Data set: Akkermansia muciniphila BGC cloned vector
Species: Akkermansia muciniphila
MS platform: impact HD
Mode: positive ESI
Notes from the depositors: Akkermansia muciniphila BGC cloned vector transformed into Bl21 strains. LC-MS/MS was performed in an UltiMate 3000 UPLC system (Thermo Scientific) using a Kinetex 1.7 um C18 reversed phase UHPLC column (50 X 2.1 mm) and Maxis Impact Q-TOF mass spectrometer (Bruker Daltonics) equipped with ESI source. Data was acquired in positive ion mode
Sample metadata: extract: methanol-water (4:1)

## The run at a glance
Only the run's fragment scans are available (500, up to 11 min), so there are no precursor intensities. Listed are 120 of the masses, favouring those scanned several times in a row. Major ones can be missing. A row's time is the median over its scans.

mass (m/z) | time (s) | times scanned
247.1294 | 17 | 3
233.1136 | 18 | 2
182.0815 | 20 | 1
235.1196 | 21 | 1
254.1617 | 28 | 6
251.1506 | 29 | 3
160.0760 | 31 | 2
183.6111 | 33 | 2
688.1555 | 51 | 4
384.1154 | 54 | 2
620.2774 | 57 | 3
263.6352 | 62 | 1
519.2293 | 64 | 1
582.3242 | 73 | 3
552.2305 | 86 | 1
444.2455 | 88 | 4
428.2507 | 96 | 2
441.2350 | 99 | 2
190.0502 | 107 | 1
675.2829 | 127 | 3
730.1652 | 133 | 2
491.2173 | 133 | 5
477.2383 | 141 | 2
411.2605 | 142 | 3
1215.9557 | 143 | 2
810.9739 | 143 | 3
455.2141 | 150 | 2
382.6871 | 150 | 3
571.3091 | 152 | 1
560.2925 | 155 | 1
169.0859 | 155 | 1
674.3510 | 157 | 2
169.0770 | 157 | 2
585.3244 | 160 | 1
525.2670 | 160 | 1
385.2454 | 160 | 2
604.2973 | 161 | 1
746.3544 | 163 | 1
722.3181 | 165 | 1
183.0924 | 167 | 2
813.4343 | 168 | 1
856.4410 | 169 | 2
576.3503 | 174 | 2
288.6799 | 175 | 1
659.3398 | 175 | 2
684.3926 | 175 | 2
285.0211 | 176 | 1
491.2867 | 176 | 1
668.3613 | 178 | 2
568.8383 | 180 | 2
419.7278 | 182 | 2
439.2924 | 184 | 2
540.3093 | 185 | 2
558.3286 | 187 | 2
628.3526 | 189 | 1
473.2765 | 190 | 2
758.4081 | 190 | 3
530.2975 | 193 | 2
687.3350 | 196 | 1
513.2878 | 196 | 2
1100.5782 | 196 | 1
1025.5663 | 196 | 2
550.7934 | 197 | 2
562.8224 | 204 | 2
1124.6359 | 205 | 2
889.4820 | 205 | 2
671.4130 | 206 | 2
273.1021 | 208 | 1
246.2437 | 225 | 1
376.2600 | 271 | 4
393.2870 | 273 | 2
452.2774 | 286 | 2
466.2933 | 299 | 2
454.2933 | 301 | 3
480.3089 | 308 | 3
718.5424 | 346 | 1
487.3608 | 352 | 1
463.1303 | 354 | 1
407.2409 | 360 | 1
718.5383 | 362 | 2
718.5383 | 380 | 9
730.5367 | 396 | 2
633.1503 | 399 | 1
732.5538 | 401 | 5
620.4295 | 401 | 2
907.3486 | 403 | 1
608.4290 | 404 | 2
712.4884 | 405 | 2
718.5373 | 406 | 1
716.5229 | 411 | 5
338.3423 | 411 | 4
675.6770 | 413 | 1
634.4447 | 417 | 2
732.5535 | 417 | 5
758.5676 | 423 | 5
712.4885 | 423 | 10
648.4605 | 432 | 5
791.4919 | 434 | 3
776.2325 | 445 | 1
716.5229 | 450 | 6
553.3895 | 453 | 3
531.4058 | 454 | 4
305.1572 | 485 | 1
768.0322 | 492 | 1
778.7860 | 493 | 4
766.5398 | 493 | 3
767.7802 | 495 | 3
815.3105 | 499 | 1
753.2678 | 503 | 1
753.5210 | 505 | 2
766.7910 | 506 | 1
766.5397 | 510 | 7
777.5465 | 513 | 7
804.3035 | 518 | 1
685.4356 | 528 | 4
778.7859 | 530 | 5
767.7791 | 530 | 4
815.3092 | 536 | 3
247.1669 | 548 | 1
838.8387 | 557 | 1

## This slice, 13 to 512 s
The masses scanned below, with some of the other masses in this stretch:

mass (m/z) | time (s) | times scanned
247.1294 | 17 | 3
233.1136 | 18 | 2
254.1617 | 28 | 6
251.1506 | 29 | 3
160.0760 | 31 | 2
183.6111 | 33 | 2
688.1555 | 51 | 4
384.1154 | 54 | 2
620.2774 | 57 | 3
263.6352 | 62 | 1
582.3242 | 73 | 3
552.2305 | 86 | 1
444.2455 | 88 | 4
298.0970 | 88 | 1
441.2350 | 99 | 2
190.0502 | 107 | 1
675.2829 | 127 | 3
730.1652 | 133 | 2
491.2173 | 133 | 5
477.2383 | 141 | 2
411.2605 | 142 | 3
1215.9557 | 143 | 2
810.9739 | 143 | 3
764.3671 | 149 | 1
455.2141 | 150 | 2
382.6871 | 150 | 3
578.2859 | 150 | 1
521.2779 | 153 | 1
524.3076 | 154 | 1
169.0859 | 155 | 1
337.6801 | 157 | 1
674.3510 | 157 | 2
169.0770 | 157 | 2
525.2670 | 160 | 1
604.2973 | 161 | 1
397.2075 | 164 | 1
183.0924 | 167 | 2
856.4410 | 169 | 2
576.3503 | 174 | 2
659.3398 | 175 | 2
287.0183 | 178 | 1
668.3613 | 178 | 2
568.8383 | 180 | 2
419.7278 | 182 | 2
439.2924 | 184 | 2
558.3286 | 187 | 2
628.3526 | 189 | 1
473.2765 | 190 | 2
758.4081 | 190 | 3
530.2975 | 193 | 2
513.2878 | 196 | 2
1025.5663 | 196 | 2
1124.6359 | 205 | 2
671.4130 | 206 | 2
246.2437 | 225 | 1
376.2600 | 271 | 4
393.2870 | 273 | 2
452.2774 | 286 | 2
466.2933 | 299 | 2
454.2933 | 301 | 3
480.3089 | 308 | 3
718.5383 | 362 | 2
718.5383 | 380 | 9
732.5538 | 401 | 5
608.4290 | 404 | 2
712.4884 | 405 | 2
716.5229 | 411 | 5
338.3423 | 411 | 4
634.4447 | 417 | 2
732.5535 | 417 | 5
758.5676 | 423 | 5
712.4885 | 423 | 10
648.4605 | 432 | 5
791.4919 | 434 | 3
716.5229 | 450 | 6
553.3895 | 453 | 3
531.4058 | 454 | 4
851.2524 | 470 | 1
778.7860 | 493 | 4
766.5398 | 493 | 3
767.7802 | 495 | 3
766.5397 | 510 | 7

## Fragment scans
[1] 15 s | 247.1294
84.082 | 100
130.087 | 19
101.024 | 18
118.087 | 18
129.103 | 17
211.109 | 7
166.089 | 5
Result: Tentatively 6-amino-2-(3-carboxypropanoylamino)hexanoic acid, NCCCCC(NC(=O)CCC(=O)O)C(=O)O (C10H18N2O5, [M+H]+). Likely class: Carboxylic acids and derivatives.
Peaks: 84.082 C5H10N+ (C5H9NO5 lost) | 101.024 C4H5O3+ (C6H14N2O2 lost) | 118.087 C5H12NO2+ (C5H7NO3 lost) | 129.103 C6H13N2O+ (C4H6O4 lost) | 130.087 C6H12NO2+ (C4H7NO3 lost) | 211.109 C10H15N2O3+ (2 H2O lost)
Candidates for C10H18N2O5 [M+H]+, with the chance of each: 6-amino-2-(3-carboxypropanoylamino)hexanoic acid, NCCCCC(NC(=O)CCC(=O)O)C(=O)O 0.70 | not listed 0.30

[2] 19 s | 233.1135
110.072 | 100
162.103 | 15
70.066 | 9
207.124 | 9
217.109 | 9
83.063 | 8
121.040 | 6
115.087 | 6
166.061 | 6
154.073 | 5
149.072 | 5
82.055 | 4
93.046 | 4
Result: Composition C9H17N2O5+; not identified further. This scan alone may not settle the call.

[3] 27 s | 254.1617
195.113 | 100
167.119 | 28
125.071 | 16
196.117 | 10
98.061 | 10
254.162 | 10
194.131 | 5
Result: [M+H]+ of C11H19N5O2; a weak lead is Verpacamide A, NC(N)=NCCCC1NC(=O)C2CCCN2C1=O or something close to it.
Peaks: 98.061 C5H8NO+ (C6H12N4O lost) | 125.071 C6H9N2O+ (C5H11N3O lost) | 167.119 C9H15N2O+ (C2H5N3O lost) | 194.131 C10H16N3O+ (CH4N2O lost) | 195.113 C10H15N2O2+ (CH5N3 lost) | 254.162 precursor

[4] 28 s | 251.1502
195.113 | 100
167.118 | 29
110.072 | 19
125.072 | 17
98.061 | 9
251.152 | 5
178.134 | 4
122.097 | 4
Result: Ion C12H19N4O2+, likely [M+H]+ of C12H18N4O2; structure open. Likely class: Carboxylic acids and derivatives.
Peaks: 98.061 C5H8NO+ (C7H11N3O lost) | 110.072 C5H8N3+ (C7H11NO2 lost) | 122.097 C8H12N+ (C4H7N3O2 lost) | 125.072 C6H9N2O+ (C6H10N2O lost) | 167.118 C9H15N2O+ (C3H4N2O lost) | 178.134 C10H16N3+ (C2H3NO2 lost) | 195.113 C10H15N2O2+ (C2H4N2 lost) | 251.152 precursor
Candidates for C12H18N4O2 [M+H]+, with the chance of each: Cyclo(histidyl-leucyl), CC(C)CC1NC(=O)C(Cc2cnc[nH]2)NC1=O 0.37 | not listed 0.63

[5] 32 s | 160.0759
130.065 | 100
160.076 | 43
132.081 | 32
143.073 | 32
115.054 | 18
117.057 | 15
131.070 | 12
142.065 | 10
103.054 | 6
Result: Tentatively quinolin-4-ylmethanol, OCc1ccnc2ccccc12 (C10H9NO, [M+H]+). Likely class: Quinolines and derivatives.
Peaks: 103.054 C8H7+ (C2H3NO lost) | 115.054 C9H7+ (CH3NO lost) | 117.057 C8H7N+• | 130.065 C9H8N+ (CH2O lost) | 132.081 C9H10N+ (CO lost) | 143.073 C10H9N+• | 160.076 precursor
Candidates for C10H9NO [M+H]+, with the chance of each: quinolin-4-ylmethanol, OCc1ccnc2ccccc12 0.60 | not listed 0.40

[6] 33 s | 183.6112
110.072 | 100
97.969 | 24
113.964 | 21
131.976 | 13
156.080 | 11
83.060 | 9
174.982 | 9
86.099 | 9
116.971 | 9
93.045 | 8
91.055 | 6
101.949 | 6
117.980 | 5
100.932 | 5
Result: No formula scored well. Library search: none.

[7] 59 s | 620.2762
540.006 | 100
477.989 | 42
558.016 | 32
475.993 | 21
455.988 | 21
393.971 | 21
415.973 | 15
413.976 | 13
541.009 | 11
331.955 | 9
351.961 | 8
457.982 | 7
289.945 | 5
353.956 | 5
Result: Composition C25H42N5O13+; not identified further. This scan alone may not settle the call. Some main peaks are unassigned, so the spectrum may be mixed.

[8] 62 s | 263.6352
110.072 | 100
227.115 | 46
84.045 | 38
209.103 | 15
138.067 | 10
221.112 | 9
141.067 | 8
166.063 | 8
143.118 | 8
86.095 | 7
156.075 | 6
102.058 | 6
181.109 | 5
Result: No formula scored well. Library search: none.

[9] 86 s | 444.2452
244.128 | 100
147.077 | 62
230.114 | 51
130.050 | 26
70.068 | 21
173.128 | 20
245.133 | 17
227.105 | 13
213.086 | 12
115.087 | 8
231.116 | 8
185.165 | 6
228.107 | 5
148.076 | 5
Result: Ion C19H34N5O7+, likely [M+H]+ of C19H33N5O7; structure open.
Peaks: 115.087 C5H11N2O+ | 130.050 C5H8NO3+ | 147.077 C5H11N2O3+ | 148.076 C9H10NO+ | 227.105 C10H15N2O4+ | 230.114 C9H16N3O4+
Candidates for C19H33N5O7 [M+H]+, with the chance of each: CCC(C)C(NC(=O)C(N)CO)C(=O)N1CCCC1C(=O)NC(CCC(N)=O)C(=O)O (in silico) 0.09 | CC(C)CC(NC(=O)C(N)CO)C(=O)N1CCCC1C(=O)NC(CCC(N)=O)C(=O)O (in silico) 0.06 | not listed 0.85

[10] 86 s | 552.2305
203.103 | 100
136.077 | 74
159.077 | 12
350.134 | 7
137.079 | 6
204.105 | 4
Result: [M+H]+ of C24H33N5O10; a weak lead is CC(NC(=O)C(N)CC(=O)O)C(=O)NC(Cc1ccc(O)cc1)C(=O)N1CCCC1C(=O)NC(CO)C(=O)O or something close to it. Likely class: Polypeptides.
Peaks: 136.077 C8H10NO+ | 159.077 C6H11N2O3+ | 203.103 C8H15N2O4+

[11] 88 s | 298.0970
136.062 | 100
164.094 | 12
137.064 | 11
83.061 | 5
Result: Ion C11H16N5O3S+, likely [M+H]+ of C11H15N5O3S; structure open.
Peaks: 83.061 C4H7N2+ | 136.062 C5H6N5+ (C6H10O3S lost) | 164.094 C7H10N5+ (C4H6O3S lost)
Candidates for C11H15N5O3S [M+H]+, with the chance of each: 5'-methylthioadenosine, CSCC1OC(n2cnc3c(N)ncnc32)C(O)C1O 0.26 | CC1(n2cnc3c(N)ncnc32)OC(CO)C(O)C1S 0.03 | not listed 0.71

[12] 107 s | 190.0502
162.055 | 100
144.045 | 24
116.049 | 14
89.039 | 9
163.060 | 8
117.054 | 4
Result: [M+H]+ of C10H7NO3, probably Kynurenic acid, O=C(O)c1cc(=O)c2ccccc2[nH]1.
Peaks: 89.039 C7H5+ (C3H3NO3 lost) | 144.045 C9H6NO+ (CH2O2 lost) | 162.055 C9H8NO2+ (CO lost)
Candidates for C10H7NO3 [M+H]+, with the chance of each: Kynurenic acid, O=C(O)c1cc(=O)c2ccccc2[nH]1 0.79 | 8-hydroxy-2-quinolinecarboxylic acid, O=C(O)c1ccc2cccc(O)c2n1 0.05 | not listed 0.16

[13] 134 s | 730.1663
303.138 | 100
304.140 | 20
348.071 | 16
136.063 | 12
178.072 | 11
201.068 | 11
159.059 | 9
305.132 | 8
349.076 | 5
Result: [M+H]+ of C23H37N7O14P2S, probably 3'-dephospho-acetyl-coenzyme A, CC(=O)SCCNC(=O)CCNC(=O)C(O)C(C)(C)COP(=O)(O)OP(=O)(O)OCC1OC(n2cnc3c(N)ncnc32)C(O)C1O.
Peaks: 136.063 C5H6N5+ protonated adenine | 159.059 C6H11N2OS+ | 178.072 C6H12NO5+
Candidates for C23H37N7O14P2S [M+H]+, with the chance of each: 3'-dephospho-acetyl-coenzyme A, CC(=O)SCCNC(=O)CCNC(=O)C(O)C(C)(C)COP(=O)(O)OP(=O)(O)OCC1OC(n2cnc3c(N)ncnc32)C(O)C1O 0.72 | not listed 0.28

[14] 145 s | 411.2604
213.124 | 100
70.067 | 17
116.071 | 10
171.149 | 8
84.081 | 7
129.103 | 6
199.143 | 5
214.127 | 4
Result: Likely CC(C)C(N)C(=O)NC(C(=O)N1CCCC1C(=O)N1CCCC1C(=O)O)C(C)C or a close isomer (C20H34N4O5, [M+H]+).
Peaks: 84.081 C5H10N+ | 116.071 C5H10NO2+ | 129.103 C6H13N2O+ | 171.149 C9H19N2O+ | 213.124 C10H17N2O3+ (C10H18N2O2 lost)

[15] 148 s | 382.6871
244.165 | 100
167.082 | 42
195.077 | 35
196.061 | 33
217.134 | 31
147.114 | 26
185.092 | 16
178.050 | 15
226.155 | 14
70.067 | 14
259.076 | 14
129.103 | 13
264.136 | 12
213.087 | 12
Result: Small ions: 147.114 C6H15N2O2+. No formula scored well. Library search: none.

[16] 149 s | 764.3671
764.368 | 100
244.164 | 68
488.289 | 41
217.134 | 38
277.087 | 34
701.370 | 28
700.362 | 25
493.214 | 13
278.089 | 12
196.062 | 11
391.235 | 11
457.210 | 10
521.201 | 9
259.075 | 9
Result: Ion C35H54N7O10S+, likely [M+H]+ of C35H53N7O10S; structure open.
Peaks: 217.134 C13H17N2O+ | 764.368 precursor

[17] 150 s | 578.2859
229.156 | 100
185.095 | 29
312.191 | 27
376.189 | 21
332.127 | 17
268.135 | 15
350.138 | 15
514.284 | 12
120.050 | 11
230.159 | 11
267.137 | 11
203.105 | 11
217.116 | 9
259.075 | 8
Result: Ion C24H44N5O9S+, likely [M+H]+ of C24H43N5O9S; structure open.
Peaks: 185.095 C11H11N3+• | 203.105 C8H15N2O4+ | 229.156 C11H21N2O3+ | 350.138 C13H24N3O6S+ | 376.189 C11H30N5O7S+

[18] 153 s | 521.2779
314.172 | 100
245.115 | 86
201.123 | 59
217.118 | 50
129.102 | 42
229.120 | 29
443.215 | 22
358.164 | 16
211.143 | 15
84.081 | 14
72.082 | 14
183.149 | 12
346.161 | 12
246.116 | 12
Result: Small ions: 84.081 C5H10N+, 72.082 C4H10N+. No formula scored well. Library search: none.

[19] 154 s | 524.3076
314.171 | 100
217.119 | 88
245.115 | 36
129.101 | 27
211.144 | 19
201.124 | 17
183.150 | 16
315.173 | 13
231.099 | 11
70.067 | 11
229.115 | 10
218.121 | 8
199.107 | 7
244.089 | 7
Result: Ion C25H42N5O7+, likely [M+H]+ of C25H41N5O7; structure open.
Peaks: 183.150 C10H19N2O+ | 201.124 C9H17N2O3+ | 217.119 C9H17N2O4+ | 229.115 C5H17N4O6+ | 231.099 C9H15N2O5+ | 245.115 C10H17N2O5+
Candidates for C25H41N5O7 [M+H]+, with the chance of each: CCC(C)C(NC(=O)C1CCCN1)C(=O)N1CCCC1C(=O)N1CCCC1C(=O)NC(C(=O)O)C(C)O (in silico) 0.13 | not listed 0.87

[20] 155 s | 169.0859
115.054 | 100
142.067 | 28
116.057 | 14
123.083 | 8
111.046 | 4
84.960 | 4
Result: Neutral losses: 3 H2O to 115.054. Candidate ion formulas, none certain: C9H13O3+, score 0.49. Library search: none.

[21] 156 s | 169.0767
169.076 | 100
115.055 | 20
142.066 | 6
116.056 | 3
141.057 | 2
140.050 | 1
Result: Tentatively Norharman, c1ccc2c(c1)[nH]c1cnccc12 (C11H8N2, [M+H]+). Likely class: Indoles and derivatives.
Peaks: 115.055 C9H7+ (C2H2N2 lost) | 140.050 C10H6N+ (CH3N lost) | 142.066 C10H8N+ (HCN lost) | 169.076 precursor
Candidates for C11H8N2 [M+H]+, with the chance of each: Norharman, c1ccc2c(c1)[nH]c1cnccc12 0.59 | 5-Carboline, c1ccc2c(c1)[nH]c1ccncc12 0.05 | not listed 0.36

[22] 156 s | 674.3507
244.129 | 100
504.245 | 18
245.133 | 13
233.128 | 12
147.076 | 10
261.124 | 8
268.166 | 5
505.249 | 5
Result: [M+H]+ of C32H47N7O9; a weak lead is CC(N)C(=O)NC(C(=O)N1CCCC1C(=O)NC(Cc1ccc(O)cc1)C(=O)N1CCCC1C(=O)NC(CCC(N)=O)C(=O)O)C(C)C or something close to it.
Peaks: 147.076 C5H11N2O3+ | 244.129 C10H18N3O4+ | 261.124 C14H17N2O3+ | 268.166 C13H22N3O3+ | 504.245 C19H34N7O9+ (C13H14 lost)

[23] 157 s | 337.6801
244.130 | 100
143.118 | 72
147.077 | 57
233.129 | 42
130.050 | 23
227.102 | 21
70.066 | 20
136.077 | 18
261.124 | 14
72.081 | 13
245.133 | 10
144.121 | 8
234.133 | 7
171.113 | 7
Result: Small ions: 136.077 C8H10NO+, 130.050 C5H8NO3+, 72.081 C4H10N+, 70.066 C4H8N+. Often a marker: 136.077 (tyrosine immonium), 70.066 (proline immonium); isomers are possible. No formula scored well. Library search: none.

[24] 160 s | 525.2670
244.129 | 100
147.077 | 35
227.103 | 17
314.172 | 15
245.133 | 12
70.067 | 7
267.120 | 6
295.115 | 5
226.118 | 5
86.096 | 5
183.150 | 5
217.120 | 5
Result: Ion formula probably C23H37N6O8+.
Peaks: 86.096 C5H12N+ | 147.077 C5H11N2O3+ | 183.150 C10H19N2O+ | 227.103 C10H15N2O4+ | 244.129 C10H18N3O4+ | 314.172 C14H24N3O5+

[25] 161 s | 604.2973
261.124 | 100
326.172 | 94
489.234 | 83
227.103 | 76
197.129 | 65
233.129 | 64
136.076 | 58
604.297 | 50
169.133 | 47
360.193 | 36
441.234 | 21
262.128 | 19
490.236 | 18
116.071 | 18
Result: Likely beta-casochemotide-1, CC(C)C(NC(=O)C1CCCN1C(=O)C(N)Cc1ccc(O)cc1)C(=O)NC(CCC(=O)O)C(=O)N1CCCC1C(=O)O or a close isomer (C29H41N5O9, [M+H]+).
Peaks: 116.071 C5H10NO2+ | 136.076 C8H10NO+ | 197.129 C10H17N2O2+ | 233.129 C13H17N2O2+ | 326.172 C15H24N3O5+ | 360.193 C19H26N3O4+ | 489.234 C24H33N4O7+ (C5H9NO2 lost) | 604.297 precursor

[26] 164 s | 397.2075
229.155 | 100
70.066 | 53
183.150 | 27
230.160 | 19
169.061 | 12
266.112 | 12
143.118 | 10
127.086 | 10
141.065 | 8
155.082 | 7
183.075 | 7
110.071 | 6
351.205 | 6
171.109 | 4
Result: Ion C18H29N4O6+, likely [M+H]+ of C18H28N4O6; structure open.
Peaks: 70.066 C4H8N+ | 110.071 C5H8N3+ | 143.118 C7H15N2O+ | 155.082 C7H11N2O2+ | 169.061 C7H9N2O3+ | 183.150 C10H19N2O+ | 229.155 C11H21N2O3+ (C7H8N2O3 lost) | 351.205 C17H27N4O4+ (CH2O2 lost)
Candidates for C18H28N4O6 [M+H]+, with the chance of each: CCC(C)C(NC(=O)C1CCCN1C(=O)CNC(=O)C1CCC(=O)N1)C(=O)O (in silico) 0.11 | CC(C)CC(NC(=O)C1CCCN1C(=O)CNC(=O)C1CCC(=O)N1)C(=O)O (in silico) 0.03 | not listed 0.86

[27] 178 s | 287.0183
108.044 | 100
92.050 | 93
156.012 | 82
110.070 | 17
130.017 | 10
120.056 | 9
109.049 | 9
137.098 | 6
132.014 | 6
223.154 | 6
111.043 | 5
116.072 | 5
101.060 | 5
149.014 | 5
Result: Tentatively Sulfachloropyridazine, Nc1ccc(S(=O)(=O)Nc2ccc(Cl)nn2)cc1 (C10H9ClN4O2S, [M+H]+). What was isolated is the M+2 isotope of that ion.

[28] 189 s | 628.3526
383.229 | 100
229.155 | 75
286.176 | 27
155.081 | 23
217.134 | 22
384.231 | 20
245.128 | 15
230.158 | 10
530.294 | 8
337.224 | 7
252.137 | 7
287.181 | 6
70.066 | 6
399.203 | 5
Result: Ion formula probably C32H47N6O7+. What was isolated is the M+1 isotope of that ion.

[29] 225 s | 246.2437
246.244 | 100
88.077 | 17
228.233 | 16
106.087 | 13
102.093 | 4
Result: Composition C14H32NO2+; not identified further.
Peaks: 228.233 C14H30NO+ (H2O lost) | 246.244 precursor

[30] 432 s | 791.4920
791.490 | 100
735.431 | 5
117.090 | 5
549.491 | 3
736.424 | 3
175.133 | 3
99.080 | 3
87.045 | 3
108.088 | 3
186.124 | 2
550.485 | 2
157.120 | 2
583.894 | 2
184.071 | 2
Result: Neutral losses: C4H8 to 735.431. Small ions: 87.045 C4H7O2+. No formula scored well. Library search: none.

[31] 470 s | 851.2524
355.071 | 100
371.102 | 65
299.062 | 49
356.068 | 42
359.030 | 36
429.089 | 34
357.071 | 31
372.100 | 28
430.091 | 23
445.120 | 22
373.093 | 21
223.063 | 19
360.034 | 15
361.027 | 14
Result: Likely siloxane background ion.

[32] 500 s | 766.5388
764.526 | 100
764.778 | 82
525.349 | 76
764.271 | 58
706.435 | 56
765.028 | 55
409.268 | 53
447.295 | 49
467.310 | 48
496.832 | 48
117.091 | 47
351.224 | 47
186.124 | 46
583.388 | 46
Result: Ion formula probably C43H77NO8P+.

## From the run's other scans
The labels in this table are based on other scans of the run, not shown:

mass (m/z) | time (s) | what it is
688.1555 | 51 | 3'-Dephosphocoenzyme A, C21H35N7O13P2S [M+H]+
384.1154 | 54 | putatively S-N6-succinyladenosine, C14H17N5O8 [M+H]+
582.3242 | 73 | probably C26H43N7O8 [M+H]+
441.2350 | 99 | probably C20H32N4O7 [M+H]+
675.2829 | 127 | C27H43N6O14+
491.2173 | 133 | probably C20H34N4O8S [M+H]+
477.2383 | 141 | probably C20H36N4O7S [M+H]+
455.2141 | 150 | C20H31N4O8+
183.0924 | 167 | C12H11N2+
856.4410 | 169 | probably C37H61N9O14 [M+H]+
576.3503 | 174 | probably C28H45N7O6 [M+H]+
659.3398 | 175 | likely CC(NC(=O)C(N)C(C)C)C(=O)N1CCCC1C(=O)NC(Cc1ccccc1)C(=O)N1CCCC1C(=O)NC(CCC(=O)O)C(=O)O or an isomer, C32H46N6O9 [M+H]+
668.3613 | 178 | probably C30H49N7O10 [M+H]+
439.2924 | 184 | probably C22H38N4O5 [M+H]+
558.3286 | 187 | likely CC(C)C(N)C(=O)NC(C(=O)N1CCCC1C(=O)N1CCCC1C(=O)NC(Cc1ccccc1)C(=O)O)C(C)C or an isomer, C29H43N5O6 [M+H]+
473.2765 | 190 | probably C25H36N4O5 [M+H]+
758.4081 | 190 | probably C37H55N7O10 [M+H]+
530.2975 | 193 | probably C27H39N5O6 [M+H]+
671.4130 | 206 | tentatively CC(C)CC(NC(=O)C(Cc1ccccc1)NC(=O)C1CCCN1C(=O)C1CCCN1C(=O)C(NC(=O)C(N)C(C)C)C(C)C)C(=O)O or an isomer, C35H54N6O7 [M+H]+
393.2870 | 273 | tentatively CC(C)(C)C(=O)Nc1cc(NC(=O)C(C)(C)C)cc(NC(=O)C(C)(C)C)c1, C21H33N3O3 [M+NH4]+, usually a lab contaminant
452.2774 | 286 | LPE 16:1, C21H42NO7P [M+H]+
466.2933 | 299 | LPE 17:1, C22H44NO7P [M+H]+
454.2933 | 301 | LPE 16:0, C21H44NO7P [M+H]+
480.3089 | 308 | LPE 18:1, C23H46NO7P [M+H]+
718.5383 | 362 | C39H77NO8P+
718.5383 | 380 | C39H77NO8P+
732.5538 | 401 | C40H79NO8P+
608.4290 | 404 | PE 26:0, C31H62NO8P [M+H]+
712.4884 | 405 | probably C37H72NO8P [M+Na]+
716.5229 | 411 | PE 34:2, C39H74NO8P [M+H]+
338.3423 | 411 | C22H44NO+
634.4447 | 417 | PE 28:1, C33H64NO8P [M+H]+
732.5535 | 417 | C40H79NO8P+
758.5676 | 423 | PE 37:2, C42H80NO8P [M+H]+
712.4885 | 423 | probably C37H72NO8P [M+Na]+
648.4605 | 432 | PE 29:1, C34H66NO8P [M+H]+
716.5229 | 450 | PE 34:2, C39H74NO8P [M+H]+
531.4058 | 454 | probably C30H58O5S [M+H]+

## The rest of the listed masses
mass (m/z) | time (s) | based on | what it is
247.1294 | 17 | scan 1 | tentatively 6-amino-2-(3-carboxypropanoylamino)hexanoic acid, C10H18N2O5 [M+H]+
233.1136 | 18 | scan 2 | probably C9H17N2O5+
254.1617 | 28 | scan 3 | tentatively Verpacamide A or an isomer, C11H19N5O2 [M+H]+
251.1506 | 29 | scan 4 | probably C12H18N4O2 [M+H]+
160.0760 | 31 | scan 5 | tentatively quinolin-4-ylmethanol, C10H9NO [M+H]+
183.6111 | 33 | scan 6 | unassigned
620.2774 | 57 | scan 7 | probably C25H42N5O13+ (the spectrum may be mixed)
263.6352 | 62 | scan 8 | unassigned
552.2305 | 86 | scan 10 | tentatively CC(NC(=O)C(N)CC(=O)O)C(=O)NC(Cc1ccc(O)cc1)C(=O)N1CCCC1C(=O)NC(CO)C(=O)O or an isomer, C24H33N5O10 [M+H]+
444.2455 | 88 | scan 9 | probably C19H33N5O7 [M+H]+
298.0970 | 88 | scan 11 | probably C11H15N5O3S [M+H]+
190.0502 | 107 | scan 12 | likely Kynurenic acid, C10H7NO3 [M+H]+
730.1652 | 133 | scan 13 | likely 3'-dephospho-acetyl-coenzyme A, C23H37N7O14P2S [M+H]+
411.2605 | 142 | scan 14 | likely CC(C)C(N)C(=O)NC(C(=O)N1CCCC1C(=O)N1CCCC1C(=O)O)C(C)C or an isomer, C20H34N4O5 [M+H]+
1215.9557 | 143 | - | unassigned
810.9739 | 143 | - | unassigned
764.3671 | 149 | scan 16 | probably C35H53N7O10S [M+H]+
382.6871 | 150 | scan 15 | unassigned
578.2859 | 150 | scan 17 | probably C24H43N5O9S [M+H]+
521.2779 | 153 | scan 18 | unassigned
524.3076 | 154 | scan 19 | probably C25H41N5O7 [M+H]+
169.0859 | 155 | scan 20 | unassigned
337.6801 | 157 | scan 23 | unassigned
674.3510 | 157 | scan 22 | tentatively CC(N)C(=O)NC(C(=O)N1CCCC1C(=O)NC(Cc1ccc(O)cc1)C(=O)N1CCCC1C(=O)NC(CCC(N)=O)C(=O)O)C(C)C or an isomer, C32H47N7O9 [M+H]+
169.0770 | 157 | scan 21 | tentatively Norharman, C11H8N2 [M+H]+
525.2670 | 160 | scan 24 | tentatively C23H37N6O8+
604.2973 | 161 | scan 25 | likely beta-casochemotide-1 or an isomer, C29H41N5O9 [M+H]+
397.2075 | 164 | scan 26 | probably C18H28N4O6 [M+H]+
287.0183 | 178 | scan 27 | perhaps an isotope peak of C10H10ClN4O2S+
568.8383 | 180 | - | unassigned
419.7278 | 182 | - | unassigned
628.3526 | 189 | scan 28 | perhaps an isotope peak of C32H47N6O7+
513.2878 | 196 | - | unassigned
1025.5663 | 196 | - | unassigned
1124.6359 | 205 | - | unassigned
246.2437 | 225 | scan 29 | C14H32NO2+
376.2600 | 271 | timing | probably [M+H]+ of the molecule that gives 393.2870 (C21H33N3O3), usually a lab contaminant
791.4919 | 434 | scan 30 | unassigned
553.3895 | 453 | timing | probably [M+Na]+ of the molecule that gives 531.4058 (C30H58O5S)
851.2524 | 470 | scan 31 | probably a siloxane background ion
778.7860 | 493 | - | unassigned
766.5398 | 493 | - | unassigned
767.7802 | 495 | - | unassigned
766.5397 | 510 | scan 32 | tentatively C43H77NO8P+

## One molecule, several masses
- At 273 s, 2 masses probably come from one molecule, tentatively CC(C)(C)C(=O)Nc1cc(NC(=O)C(C)(C)C)cc(NC(=O)C(C)(C)C)c1 (C21H33N3O3), usually a lab contaminant: 393.2870 [M+NH4]+ and 376.2600 [M+H]+.
- At 454 s, 2 masses probably come from one molecule, C30H58O5S: 531.4058 [M+H]+ and 553.3895 [M+Na]+.